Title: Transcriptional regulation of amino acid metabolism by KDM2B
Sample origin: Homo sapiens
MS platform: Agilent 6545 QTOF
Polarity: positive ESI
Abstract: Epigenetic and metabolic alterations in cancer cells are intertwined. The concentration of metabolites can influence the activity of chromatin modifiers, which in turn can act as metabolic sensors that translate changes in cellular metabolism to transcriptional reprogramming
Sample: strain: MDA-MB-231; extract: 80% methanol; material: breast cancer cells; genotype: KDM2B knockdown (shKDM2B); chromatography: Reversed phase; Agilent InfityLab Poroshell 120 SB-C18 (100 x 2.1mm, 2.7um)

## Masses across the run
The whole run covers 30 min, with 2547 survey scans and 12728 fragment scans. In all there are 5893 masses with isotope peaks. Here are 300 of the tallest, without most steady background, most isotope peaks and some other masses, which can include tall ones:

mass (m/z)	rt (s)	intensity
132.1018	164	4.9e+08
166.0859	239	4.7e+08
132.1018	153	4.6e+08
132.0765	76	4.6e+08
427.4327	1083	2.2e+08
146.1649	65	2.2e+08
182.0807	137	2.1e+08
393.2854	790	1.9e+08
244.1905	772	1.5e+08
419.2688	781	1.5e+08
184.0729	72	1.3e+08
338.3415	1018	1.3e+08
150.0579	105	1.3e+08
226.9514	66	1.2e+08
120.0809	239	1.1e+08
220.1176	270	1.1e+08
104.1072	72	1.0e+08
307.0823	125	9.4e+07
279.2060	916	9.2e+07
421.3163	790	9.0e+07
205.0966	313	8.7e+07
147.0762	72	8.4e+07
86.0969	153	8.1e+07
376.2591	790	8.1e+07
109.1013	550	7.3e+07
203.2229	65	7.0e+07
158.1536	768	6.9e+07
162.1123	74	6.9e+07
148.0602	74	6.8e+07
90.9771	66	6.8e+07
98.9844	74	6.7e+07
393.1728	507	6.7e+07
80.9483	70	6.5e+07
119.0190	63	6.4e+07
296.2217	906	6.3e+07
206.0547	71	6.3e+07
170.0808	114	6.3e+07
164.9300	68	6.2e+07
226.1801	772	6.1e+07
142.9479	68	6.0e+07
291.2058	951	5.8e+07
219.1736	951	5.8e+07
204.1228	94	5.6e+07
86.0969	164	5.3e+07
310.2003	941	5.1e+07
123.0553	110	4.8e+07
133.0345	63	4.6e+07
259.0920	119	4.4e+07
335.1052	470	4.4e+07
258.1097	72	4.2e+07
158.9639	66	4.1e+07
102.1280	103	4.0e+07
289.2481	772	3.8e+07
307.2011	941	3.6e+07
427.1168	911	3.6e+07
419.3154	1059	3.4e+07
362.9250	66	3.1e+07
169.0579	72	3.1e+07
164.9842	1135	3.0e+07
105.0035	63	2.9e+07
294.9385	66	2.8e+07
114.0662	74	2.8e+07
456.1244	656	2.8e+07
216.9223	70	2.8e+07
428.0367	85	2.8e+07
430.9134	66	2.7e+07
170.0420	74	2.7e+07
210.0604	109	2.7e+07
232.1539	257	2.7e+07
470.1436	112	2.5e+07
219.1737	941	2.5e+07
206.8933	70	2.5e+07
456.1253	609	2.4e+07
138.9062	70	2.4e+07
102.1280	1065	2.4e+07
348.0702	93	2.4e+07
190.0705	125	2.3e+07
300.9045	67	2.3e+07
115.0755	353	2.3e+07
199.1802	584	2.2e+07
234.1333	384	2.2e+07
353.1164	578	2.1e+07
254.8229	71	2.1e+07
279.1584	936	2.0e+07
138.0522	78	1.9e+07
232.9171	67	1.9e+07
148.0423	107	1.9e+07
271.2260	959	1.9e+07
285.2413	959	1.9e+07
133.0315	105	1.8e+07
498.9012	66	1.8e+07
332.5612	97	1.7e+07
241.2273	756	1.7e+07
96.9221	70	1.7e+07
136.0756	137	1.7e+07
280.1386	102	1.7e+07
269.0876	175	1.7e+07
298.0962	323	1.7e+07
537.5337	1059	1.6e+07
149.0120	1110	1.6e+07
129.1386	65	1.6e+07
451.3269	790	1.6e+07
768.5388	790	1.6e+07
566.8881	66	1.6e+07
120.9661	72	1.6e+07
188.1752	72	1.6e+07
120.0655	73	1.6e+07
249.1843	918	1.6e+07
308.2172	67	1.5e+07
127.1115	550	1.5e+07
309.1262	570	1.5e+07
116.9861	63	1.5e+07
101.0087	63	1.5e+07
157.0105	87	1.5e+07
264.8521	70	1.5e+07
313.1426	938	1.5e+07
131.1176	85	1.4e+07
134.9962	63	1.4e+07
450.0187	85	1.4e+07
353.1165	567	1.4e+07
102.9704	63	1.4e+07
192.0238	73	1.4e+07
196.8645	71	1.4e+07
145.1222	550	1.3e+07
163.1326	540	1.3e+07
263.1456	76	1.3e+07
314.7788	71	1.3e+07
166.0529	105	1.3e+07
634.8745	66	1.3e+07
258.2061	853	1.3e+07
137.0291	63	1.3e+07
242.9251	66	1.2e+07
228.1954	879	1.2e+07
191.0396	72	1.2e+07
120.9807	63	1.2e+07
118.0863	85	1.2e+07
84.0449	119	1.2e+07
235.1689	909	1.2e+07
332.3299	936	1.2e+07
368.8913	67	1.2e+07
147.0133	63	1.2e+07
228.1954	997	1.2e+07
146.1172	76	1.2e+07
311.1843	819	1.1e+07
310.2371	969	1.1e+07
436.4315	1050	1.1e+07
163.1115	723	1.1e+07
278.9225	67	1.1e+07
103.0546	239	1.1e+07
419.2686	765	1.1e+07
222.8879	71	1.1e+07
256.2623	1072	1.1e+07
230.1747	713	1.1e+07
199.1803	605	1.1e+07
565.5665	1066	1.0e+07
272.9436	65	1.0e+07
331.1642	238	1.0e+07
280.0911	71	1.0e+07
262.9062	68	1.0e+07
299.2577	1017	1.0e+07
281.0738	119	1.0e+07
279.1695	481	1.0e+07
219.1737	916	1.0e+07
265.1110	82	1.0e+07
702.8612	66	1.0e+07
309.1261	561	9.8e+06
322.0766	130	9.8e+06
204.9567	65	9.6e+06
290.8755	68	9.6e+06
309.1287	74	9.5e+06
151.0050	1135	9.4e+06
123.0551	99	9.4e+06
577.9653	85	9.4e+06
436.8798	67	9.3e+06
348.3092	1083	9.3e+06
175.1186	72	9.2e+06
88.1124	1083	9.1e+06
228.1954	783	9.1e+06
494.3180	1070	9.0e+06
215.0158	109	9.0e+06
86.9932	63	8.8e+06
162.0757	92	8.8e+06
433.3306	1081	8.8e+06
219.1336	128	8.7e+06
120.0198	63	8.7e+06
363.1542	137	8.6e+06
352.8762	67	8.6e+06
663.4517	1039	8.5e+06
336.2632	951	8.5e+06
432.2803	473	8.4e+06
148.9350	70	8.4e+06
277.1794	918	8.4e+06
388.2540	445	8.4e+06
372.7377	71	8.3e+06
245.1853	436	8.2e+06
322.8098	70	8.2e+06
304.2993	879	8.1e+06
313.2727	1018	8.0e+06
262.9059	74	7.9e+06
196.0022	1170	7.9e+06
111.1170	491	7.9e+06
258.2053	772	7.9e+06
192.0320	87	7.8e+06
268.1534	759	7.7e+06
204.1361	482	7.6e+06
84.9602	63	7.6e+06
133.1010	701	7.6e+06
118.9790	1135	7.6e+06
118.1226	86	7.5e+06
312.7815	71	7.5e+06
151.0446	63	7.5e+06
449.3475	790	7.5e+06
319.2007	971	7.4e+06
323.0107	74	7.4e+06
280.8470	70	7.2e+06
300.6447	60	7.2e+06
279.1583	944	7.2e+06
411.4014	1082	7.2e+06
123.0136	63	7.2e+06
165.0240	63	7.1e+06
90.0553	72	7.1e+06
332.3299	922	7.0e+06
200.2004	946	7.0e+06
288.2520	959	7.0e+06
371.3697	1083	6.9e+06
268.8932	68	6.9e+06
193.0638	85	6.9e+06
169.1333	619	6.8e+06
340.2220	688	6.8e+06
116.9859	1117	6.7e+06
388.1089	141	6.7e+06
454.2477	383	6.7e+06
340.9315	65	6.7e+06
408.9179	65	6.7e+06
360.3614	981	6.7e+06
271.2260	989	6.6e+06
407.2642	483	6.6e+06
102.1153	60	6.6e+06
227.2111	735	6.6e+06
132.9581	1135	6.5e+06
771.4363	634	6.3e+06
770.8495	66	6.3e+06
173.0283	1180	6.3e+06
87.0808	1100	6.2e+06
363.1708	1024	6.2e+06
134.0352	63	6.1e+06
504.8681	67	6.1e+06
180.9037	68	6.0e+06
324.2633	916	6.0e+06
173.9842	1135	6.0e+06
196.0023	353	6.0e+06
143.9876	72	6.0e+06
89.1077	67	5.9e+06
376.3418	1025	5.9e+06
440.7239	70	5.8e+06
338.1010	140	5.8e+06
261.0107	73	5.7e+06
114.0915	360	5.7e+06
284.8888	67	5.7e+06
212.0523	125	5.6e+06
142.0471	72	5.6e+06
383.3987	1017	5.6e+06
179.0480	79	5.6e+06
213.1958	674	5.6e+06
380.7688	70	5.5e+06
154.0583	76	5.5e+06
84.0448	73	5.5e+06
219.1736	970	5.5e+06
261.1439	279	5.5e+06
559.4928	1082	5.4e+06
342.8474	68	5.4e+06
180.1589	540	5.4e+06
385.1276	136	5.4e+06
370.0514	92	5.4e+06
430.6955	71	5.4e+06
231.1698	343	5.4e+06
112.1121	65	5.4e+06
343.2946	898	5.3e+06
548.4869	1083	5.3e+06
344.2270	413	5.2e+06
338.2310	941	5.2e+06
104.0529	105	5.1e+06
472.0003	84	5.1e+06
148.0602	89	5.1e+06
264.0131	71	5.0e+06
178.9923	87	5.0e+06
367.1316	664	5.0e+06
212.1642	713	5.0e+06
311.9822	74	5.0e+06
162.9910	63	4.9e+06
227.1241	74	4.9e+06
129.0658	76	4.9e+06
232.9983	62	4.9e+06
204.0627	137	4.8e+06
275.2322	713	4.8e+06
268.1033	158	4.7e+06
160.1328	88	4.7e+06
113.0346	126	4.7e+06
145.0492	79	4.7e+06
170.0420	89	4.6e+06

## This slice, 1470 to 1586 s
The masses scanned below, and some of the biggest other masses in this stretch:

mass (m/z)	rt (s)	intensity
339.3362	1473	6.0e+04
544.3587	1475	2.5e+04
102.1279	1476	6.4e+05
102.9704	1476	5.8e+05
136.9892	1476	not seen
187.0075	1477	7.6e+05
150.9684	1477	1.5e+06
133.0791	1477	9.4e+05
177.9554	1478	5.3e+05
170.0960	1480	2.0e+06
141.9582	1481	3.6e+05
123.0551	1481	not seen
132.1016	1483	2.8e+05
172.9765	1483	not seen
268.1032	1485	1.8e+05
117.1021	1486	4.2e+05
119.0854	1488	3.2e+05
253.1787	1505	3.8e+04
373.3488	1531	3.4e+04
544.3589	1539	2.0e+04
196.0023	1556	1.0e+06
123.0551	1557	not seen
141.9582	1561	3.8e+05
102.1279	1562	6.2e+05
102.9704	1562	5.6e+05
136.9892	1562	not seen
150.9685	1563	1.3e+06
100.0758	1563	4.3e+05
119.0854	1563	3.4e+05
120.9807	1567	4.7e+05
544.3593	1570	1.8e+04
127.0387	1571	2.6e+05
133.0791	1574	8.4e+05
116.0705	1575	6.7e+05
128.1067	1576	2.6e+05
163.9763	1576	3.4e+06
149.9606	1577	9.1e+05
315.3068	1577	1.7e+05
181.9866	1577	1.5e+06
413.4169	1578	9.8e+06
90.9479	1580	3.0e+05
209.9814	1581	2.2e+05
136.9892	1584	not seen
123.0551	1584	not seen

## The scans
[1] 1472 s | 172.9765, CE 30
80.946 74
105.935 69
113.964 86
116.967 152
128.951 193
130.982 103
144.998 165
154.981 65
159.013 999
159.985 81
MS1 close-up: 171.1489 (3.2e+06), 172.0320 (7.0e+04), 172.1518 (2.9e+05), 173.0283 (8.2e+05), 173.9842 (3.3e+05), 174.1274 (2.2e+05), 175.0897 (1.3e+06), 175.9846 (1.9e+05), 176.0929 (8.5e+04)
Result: Reads as inorganic or metal-containing ion. Estimated probability 0.80.

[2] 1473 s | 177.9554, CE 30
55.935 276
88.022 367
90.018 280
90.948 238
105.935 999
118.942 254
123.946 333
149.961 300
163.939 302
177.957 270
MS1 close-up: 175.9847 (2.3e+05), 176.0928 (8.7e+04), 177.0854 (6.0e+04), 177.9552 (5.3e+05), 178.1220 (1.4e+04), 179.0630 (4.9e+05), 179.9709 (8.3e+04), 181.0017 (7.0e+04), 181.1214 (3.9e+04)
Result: Reads as inorganic or metal-containing ion. Estimated probability 0.80.

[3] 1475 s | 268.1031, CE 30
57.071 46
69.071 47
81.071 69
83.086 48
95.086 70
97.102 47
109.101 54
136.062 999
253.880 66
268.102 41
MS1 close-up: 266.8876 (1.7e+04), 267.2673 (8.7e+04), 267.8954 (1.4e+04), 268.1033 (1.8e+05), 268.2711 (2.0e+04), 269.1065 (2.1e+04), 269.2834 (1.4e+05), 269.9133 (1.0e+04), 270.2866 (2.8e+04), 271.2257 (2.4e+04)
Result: Tentatively Adenosine, Nc1ncnc2c1ncn2C1OC(CO)C(O)C1O (C10H13N5O4, [M+H]+). Estimated probability 0.54.
Candidates for C10H13N5O4 [M+H]+, with the chance of each:
  Adenosine, Nc1ncnc2c1ncn2C1OC(CO)C(O)C1O (54%)
  something else (46%)
Peak assignments:
  57.071 C4H9+
  69.071 C5H9+ (loss of C5H5N5O4)
  81.071 C6H9+ (loss of C4H5N5O4)
  83.086 C6H11+ (loss of C4H3N5O4)
  95.086 C7H11+ (loss of C3H3N5O4)
  97.102 C7H13+ (loss of C3HN5O4)
  136.062 C5H6N5+ (loss of C5H8O4)
  268.102 precursor

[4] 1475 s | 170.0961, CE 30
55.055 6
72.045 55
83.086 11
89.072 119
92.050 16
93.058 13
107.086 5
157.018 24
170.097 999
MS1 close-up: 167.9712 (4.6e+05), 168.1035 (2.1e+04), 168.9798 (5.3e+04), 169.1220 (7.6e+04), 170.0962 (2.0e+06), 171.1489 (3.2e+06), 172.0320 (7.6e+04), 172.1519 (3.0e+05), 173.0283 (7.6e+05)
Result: The ion is C12H12N+.

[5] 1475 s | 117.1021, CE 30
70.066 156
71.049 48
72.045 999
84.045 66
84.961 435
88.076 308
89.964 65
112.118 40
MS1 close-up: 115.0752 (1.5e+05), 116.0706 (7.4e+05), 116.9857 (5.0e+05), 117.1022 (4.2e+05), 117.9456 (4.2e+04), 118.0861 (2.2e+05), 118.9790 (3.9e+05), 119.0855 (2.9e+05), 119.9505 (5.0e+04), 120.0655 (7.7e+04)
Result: Ion C5H13N2O+, likely [M+H]+ of C5H12N2O; structure open. Estimated probability 0.90. The spectrum may be mixed.
Candidates for C5H12N2O [M+H]+, with the chance of each:
  Tetramethylurea, CN(C)C(=O)N(C)C (53%)
  3-amino-N,N-dimethylpropanamide, CN(C)C(=O)CCN (3%)
  something else (44%)
Peak assignments:
  70.066 C4H8N+ (loss of CH5NO)
  71.049 C4H7O+ (loss of CH6N2)
  72.045 C3H6NO+ (loss of C2H7N)
  88.076 C4H10NO+ (loss of CH3N)

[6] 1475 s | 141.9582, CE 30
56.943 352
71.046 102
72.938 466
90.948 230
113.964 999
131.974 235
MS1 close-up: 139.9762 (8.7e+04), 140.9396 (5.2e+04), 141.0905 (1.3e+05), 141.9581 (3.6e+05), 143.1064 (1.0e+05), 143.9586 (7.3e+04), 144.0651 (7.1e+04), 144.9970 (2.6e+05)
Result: Reads as inorganic or metal-containing ion. Estimated probability 0.80.

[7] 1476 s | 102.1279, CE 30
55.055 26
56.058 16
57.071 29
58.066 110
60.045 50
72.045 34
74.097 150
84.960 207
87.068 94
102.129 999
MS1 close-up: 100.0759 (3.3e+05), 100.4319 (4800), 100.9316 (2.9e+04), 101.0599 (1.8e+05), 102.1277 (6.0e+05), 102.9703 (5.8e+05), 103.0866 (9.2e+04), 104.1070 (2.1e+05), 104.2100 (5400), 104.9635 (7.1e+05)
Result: Best ion formula, uncertain: C6H16N+.

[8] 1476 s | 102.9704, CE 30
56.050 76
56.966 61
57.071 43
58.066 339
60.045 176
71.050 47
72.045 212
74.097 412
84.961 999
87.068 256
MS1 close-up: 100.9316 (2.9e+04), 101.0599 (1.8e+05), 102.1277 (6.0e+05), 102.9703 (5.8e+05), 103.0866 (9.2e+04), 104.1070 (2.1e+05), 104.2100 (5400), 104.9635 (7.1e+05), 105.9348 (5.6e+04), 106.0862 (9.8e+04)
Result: Neutral losses: H2O to 84.961.

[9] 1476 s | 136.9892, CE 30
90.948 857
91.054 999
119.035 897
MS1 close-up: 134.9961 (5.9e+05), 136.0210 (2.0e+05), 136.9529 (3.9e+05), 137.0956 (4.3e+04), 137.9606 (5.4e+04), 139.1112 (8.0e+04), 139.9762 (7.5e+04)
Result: Reads as inorganic or metal-containing ion. A better scan would help confirm this. Estimated probability 0.78.

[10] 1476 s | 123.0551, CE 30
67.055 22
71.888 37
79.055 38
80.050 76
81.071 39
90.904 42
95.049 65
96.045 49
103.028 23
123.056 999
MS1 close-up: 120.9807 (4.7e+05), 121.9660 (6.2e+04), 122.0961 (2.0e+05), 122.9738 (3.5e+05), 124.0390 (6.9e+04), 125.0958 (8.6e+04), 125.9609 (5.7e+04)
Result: Tentatively Nicotinamide, NC(=O)c1cccnc1 (C6H6N2O, [M+H]+).

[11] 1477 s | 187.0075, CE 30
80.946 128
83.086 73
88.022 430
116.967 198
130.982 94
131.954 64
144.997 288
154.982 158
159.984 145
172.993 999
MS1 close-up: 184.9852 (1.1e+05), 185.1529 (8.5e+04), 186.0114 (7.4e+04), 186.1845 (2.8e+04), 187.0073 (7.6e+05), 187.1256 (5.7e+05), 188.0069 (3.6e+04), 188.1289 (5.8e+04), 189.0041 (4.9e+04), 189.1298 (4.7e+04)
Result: Neutral losses: CH4O to 154.982, C2H2O to 144.997.

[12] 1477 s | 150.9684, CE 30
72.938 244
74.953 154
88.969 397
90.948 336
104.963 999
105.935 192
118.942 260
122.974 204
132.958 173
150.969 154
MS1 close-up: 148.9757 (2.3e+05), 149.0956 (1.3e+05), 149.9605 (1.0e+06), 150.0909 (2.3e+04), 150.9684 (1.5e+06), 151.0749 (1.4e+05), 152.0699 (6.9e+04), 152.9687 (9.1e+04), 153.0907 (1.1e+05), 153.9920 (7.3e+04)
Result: Reads as inorganic or metal-containing ion. Estimated probability 0.80.

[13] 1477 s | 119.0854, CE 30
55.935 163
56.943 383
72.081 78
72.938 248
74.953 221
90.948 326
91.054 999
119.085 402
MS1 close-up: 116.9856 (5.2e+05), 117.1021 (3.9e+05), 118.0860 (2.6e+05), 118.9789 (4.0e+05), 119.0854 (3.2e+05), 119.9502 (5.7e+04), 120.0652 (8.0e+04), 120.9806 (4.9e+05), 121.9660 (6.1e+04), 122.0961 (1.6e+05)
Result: The ion is C9H11+. Possibly formed in the source. The spectrum may be mixed.

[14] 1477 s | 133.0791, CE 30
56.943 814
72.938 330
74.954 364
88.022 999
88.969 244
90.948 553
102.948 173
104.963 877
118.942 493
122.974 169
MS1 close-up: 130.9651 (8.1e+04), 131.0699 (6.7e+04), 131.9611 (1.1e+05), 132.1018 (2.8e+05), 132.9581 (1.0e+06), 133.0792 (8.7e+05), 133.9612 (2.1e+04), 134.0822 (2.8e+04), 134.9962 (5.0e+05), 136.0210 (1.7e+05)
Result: Reads as inorganic or metal-containing ion. Estimated probability 0.80. The spectrum may be mixed.

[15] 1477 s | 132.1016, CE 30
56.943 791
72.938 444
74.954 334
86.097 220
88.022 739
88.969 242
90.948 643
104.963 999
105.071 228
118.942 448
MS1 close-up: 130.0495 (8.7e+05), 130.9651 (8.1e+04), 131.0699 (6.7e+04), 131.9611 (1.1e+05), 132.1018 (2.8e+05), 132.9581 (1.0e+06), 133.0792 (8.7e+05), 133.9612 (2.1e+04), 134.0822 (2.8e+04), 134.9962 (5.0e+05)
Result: The ion is C6H14NO2+. Some main peaks are unassigned, so the spectrum may be mixed.

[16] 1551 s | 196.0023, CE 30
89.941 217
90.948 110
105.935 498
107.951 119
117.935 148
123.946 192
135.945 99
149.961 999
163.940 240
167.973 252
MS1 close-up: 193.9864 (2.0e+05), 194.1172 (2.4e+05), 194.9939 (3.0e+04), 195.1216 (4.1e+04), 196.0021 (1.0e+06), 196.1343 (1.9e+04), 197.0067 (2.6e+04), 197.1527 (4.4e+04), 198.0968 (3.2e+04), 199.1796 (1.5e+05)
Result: Reads as inorganic or metal-containing ion. Estimated probability 0.80.

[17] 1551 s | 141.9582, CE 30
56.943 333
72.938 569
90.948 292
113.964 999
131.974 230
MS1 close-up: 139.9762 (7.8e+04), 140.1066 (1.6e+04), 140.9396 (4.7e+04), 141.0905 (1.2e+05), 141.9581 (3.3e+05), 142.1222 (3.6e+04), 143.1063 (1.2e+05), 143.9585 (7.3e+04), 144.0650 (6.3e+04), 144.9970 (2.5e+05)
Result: Reads as inorganic or metal-containing ion. Estimated probability 0.80.

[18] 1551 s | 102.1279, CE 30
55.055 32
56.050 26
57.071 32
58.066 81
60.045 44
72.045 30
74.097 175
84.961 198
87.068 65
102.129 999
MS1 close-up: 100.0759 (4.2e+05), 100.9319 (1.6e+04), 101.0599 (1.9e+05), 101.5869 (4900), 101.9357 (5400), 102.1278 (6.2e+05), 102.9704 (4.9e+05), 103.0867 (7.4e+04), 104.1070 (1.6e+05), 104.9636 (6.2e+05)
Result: Best ion formula, uncertain: C6H16N+.

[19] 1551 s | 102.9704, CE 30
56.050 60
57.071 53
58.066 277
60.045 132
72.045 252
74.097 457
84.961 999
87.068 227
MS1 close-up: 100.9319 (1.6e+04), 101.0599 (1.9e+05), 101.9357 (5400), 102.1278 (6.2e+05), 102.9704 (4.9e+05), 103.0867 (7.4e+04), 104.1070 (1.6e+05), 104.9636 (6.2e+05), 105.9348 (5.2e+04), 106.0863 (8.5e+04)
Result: Neutral losses: H2O to 84.961.

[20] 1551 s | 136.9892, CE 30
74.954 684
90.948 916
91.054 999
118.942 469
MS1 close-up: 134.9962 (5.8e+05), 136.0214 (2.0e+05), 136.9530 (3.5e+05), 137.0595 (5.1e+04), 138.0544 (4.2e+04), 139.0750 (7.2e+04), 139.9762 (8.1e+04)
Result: Reads as inorganic or metal-containing ion. Estimated probability 0.80.

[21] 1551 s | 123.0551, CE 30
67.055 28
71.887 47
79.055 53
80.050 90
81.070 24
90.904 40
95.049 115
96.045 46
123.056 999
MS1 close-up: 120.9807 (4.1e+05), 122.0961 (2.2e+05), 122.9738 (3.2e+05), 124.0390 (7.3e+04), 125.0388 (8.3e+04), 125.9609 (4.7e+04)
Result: The ion is C6H7N2O+.

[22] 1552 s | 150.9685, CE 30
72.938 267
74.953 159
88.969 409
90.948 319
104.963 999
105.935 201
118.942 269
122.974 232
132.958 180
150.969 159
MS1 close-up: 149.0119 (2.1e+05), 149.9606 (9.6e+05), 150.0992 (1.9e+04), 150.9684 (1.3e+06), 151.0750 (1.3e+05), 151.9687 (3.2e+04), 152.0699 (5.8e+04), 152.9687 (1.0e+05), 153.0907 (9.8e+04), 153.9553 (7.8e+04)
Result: Reads as inorganic or metal-containing ion. Estimated probability 0.80.

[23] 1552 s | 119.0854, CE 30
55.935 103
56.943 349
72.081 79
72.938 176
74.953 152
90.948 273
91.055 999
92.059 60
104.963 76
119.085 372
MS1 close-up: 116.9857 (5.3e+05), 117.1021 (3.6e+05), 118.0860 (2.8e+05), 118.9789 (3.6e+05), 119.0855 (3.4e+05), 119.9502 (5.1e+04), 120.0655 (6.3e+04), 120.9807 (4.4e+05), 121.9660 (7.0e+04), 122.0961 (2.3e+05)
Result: The ion is C9H11+. Possibly formed in the source. The spectrum may be mixed.

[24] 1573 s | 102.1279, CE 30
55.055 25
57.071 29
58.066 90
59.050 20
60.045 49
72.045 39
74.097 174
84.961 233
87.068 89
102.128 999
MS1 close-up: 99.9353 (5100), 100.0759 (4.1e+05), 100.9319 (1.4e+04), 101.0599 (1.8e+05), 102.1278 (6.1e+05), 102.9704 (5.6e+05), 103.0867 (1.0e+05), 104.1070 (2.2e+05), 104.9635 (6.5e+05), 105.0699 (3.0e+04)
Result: Best ion formula, uncertain: C6H16N+.

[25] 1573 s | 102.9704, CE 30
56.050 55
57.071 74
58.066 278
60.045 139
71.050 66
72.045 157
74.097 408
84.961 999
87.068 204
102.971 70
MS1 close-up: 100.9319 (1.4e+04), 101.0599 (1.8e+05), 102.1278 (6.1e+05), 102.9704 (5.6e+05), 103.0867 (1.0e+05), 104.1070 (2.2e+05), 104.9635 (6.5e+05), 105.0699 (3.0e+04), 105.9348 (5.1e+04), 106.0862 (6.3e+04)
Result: Neutral losses: H2O to 84.961.

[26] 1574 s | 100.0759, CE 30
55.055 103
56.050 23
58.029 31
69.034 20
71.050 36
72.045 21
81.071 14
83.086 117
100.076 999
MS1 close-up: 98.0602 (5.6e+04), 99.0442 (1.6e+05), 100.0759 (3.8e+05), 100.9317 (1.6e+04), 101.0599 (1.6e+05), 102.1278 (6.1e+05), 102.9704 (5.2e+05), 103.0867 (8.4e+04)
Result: Best ion formula, uncertain: C5H10NO+. Estimated probability 0.85.
Peak assignments:
  55.055 C4H7+ (loss of CH3NO)
  56.050 C3H6N+ (loss of C2H4O)
  58.029 C2H4NO+ (loss of C3H6)
  69.034 C4H5O+ (loss of CH5N)
  71.050 C4H7O+ (loss of CH3N)
  72.045 C3H6NO+ (loss of C2H4)
  100.076 precursor

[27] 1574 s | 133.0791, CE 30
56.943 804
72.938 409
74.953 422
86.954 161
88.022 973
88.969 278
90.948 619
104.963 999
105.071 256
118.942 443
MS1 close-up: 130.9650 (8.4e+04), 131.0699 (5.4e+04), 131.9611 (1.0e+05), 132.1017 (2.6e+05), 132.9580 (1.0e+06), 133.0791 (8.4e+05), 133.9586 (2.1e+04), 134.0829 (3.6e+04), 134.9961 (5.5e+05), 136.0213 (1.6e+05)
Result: Best ion formula, uncertain: C5H13N2S+. Some main peaks are unassigned, so the spectrum may be mixed. The spectrum may be mixed.

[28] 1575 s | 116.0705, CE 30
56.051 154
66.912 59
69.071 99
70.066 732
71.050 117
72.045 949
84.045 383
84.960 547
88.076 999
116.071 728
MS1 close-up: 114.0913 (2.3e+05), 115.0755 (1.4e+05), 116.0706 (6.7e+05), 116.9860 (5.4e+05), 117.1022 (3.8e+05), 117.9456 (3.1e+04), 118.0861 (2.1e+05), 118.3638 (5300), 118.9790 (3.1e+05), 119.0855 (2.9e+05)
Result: Ion C5H10NO2+, likely [M+H]+ of C5H9NO2; structure open. Estimated probability 0.77.
Peak assignments:
  56.051 C3H6N+ (loss of C2H4O2)
  70.066 C4H8N+ (loss of CH2O2)
  71.050 C4H7O+ (loss of CH3NO)
  72.045 C3H6NO+ (loss of C2H4O)
  84.045 C4H6NO+ (loss of CH4O)
  88.076 C4H10NO+ (loss of CO)
  116.071 precursor

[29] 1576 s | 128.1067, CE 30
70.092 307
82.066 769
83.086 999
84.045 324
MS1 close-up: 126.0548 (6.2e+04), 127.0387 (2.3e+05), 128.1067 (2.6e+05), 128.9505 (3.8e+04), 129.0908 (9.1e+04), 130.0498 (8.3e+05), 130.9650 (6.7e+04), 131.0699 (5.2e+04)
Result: Ion C7H14NO+, likely [M+H]+ of C7H13NO; structure open. Estimated probability 0.80.
Candidates for C7H13NO [M+H]+, with the chance of each:
  N-Cyclohexylformamide, O=CNC1CCCCC1 (42%)
  Cyclohexanecarboxamide, NC(=O)C1CCCCC1 (23%)
  something else (35%)
Peak assignments:
  82.066 C5H8N+ (loss of C2H6O)
  83.086 C6H11+ (loss of CH3NO)
  84.045 C4H6NO+ (loss of C3H8)

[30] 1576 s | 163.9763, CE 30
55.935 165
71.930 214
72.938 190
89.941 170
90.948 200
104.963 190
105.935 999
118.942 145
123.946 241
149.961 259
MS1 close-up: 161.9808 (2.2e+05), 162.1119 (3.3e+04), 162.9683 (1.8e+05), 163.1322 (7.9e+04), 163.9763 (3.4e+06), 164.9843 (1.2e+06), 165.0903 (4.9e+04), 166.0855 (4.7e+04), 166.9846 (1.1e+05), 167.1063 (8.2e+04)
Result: Reads as inorganic or metal-containing ion. Estimated probability 0.80.

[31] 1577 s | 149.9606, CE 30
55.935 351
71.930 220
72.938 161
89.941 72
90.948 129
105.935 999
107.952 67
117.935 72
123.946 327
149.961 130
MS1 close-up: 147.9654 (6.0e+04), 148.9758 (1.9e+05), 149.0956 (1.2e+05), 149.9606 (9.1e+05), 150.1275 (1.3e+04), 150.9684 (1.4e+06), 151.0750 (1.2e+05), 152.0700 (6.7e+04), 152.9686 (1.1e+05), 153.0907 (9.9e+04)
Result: Reads as inorganic or metal-containing ion. Estimated probability 0.80.

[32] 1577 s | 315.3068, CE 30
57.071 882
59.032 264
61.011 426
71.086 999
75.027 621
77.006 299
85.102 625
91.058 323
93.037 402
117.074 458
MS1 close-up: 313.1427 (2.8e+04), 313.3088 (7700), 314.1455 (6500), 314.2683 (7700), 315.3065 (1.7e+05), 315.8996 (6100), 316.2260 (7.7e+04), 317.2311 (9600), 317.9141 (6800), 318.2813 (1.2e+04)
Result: Fragments with one fitting formula: 85.102 C6H13+, 57.071 C4H9+.

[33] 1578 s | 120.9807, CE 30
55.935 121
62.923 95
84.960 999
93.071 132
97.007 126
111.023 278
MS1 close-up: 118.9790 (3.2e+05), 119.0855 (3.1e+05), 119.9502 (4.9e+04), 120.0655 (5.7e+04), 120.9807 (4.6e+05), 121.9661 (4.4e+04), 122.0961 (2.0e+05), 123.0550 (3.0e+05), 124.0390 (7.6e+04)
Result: Probably not a sample metabolite as such: calcium adduct ion, CaC2H4NONa+. A better scan would help confirm this. Estimated probability 0.72.

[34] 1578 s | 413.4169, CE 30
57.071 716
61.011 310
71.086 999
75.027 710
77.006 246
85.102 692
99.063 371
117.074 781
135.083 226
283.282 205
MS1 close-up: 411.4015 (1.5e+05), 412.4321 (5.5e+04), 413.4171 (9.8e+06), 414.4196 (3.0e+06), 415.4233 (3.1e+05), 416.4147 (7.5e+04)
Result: Fragments with one fitting formula: 85.102 C6H13+.

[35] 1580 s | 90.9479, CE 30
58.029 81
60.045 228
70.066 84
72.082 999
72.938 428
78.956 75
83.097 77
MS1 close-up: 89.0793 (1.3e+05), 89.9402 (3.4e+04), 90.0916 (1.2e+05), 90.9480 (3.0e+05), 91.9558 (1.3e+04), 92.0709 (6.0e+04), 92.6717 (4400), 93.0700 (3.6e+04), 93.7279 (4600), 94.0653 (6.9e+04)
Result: Neutral losses: H2O to 72.938.

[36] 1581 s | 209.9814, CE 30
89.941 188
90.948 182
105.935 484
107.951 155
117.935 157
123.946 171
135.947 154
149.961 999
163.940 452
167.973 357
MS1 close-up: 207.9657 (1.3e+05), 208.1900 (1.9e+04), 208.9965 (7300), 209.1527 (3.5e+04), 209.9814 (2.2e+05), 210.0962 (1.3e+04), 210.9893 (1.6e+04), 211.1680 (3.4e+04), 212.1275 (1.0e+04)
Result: Reads as inorganic or metal-containing ion. Estimated probability 0.80.

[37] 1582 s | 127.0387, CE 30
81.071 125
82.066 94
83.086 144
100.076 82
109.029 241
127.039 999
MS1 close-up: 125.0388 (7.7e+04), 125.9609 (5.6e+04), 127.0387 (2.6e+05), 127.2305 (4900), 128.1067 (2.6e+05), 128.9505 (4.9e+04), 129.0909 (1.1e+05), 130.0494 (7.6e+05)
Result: Best ion formula, uncertain: C6H7O3+.

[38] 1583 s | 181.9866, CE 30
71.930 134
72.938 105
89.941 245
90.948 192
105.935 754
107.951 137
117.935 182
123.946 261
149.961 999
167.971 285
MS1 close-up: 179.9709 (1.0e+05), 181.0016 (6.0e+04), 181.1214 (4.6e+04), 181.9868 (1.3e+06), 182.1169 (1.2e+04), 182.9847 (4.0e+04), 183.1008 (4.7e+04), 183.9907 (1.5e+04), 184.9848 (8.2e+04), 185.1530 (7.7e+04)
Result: Reads as inorganic or metal-containing ion. Estimated probability 0.80.

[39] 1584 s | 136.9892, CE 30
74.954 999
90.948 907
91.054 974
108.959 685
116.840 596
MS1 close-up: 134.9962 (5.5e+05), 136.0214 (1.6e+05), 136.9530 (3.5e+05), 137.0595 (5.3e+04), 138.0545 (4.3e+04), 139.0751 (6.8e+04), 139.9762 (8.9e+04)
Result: Reads as inorganic or metal-containing ion. Estimated probability 0.65.

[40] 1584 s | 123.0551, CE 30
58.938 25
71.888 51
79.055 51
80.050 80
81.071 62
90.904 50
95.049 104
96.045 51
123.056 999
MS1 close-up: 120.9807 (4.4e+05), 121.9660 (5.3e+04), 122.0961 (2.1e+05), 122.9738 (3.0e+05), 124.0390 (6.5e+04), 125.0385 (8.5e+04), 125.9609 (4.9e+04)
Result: The ion is C6H7N2O+.

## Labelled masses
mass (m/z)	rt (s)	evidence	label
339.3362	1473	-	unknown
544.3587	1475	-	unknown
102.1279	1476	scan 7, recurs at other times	tentatively C6H16N+ (perhaps background, or a peak's tail)
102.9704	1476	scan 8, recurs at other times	unknown (perhaps background, or a peak's tail)
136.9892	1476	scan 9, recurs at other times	probably an inorganic or metal-containing ion (not in the survey scan, so doubtful) (perhaps background, or a peak's tail)
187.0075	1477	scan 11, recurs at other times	unknown (perhaps background, or a peak's tail)
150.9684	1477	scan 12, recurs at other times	probably an inorganic or metal-containing ion (perhaps background, or a peak's tail)
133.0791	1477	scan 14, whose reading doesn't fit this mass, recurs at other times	unknown (perhaps background, or a peak's tail)
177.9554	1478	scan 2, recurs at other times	probably an inorganic or metal-containing ion (perhaps background, or a peak's tail)
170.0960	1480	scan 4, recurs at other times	probably C12H12N+ (perhaps background, or a peak's tail)
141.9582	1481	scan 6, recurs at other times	probably an inorganic or metal-containing ion (perhaps background, or a peak's tail)
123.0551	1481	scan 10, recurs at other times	tentatively Nicotinamide, C6H6N2O [M+H]+ (not in the survey scan, so doubtful) (perhaps background, or a peak's tail)
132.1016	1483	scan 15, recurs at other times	probably C6H14NO2+ (the spectrum may be mixed) (perhaps background, or a peak's tail)
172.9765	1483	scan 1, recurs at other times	probably an inorganic or metal-containing ion (not in the survey scan, so doubtful) (perhaps background, or a peak's tail)
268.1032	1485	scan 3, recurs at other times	tentatively Adenosine, C10H13N5O4 [M+H]+ (perhaps background, or a peak's tail)
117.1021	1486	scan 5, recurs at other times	probably C5H12N2O [M+H]+ (the spectrum may be mixed) (perhaps background, or a peak's tail)
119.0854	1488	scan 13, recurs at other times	probably C9H11+ (the spectrum may be mixed) (perhaps background, or a peak's tail)
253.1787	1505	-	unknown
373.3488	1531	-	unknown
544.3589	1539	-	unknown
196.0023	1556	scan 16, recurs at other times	probably an inorganic or metal-containing ion (perhaps background, or a peak's tail)
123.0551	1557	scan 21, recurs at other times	probably C6H7N2O+ (not in the survey scan, so doubtful) (perhaps background, or a peak's tail)
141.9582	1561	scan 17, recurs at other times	probably an inorganic or metal-containing ion (perhaps background, or a peak's tail)
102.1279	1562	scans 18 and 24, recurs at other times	tentatively C6H16N+ (perhaps background, or a peak's tail)
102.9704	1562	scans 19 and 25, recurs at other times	unknown (perhaps background, or a peak's tail)
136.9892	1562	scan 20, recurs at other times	probably an inorganic or metal-containing ion (not in the survey scan, so doubtful) (perhaps background, or a peak's tail)
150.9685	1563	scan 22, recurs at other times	probably an inorganic or metal-containing ion (perhaps background, or a peak's tail)
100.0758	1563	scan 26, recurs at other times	tentatively C5H10NO+ (perhaps background, or a peak's tail)
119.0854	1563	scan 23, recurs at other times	probably C9H11+ (the spectrum may be mixed) (perhaps background, or a peak's tail)
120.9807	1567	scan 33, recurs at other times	probably a calcium adduct ion (perhaps background, or a peak's tail)
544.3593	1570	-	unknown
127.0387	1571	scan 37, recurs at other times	tentatively C6H7O3+ (perhaps background, or a peak's tail)
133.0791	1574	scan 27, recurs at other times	tentatively C5H13N2S+ (the spectrum may be mixed) (perhaps background, or a peak's tail)
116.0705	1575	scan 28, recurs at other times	probably C5H9NO2 [M+H]+ (perhaps background, or a peak's tail)
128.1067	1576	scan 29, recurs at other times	probably C7H13NO [M+H]+ (perhaps background, or a peak's tail)
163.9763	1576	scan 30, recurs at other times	probably an inorganic or metal-containing ion (perhaps background, or a peak's tail)
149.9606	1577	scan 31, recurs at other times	probably an inorganic or metal-containing ion (perhaps background, or a peak's tail)
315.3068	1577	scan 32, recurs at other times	unknown (perhaps background, or a peak's tail)
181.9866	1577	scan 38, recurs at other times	probably an inorganic or metal-containing ion (perhaps background, or a peak's tail)
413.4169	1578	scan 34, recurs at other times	unknown (perhaps background, or a peak's tail)
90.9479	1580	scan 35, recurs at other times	unknown (perhaps background, or a peak's tail)
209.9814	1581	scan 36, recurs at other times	probably an inorganic or metal-containing ion (perhaps background, or a peak's tail)
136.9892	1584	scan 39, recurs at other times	probably an inorganic or metal-containing ion (not in the survey scan, so doubtful) (perhaps background, or a peak's tail)
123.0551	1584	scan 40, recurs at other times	probably C6H7N2O+ (not in the survey scan, so doubtful) (perhaps background, or a peak's tail)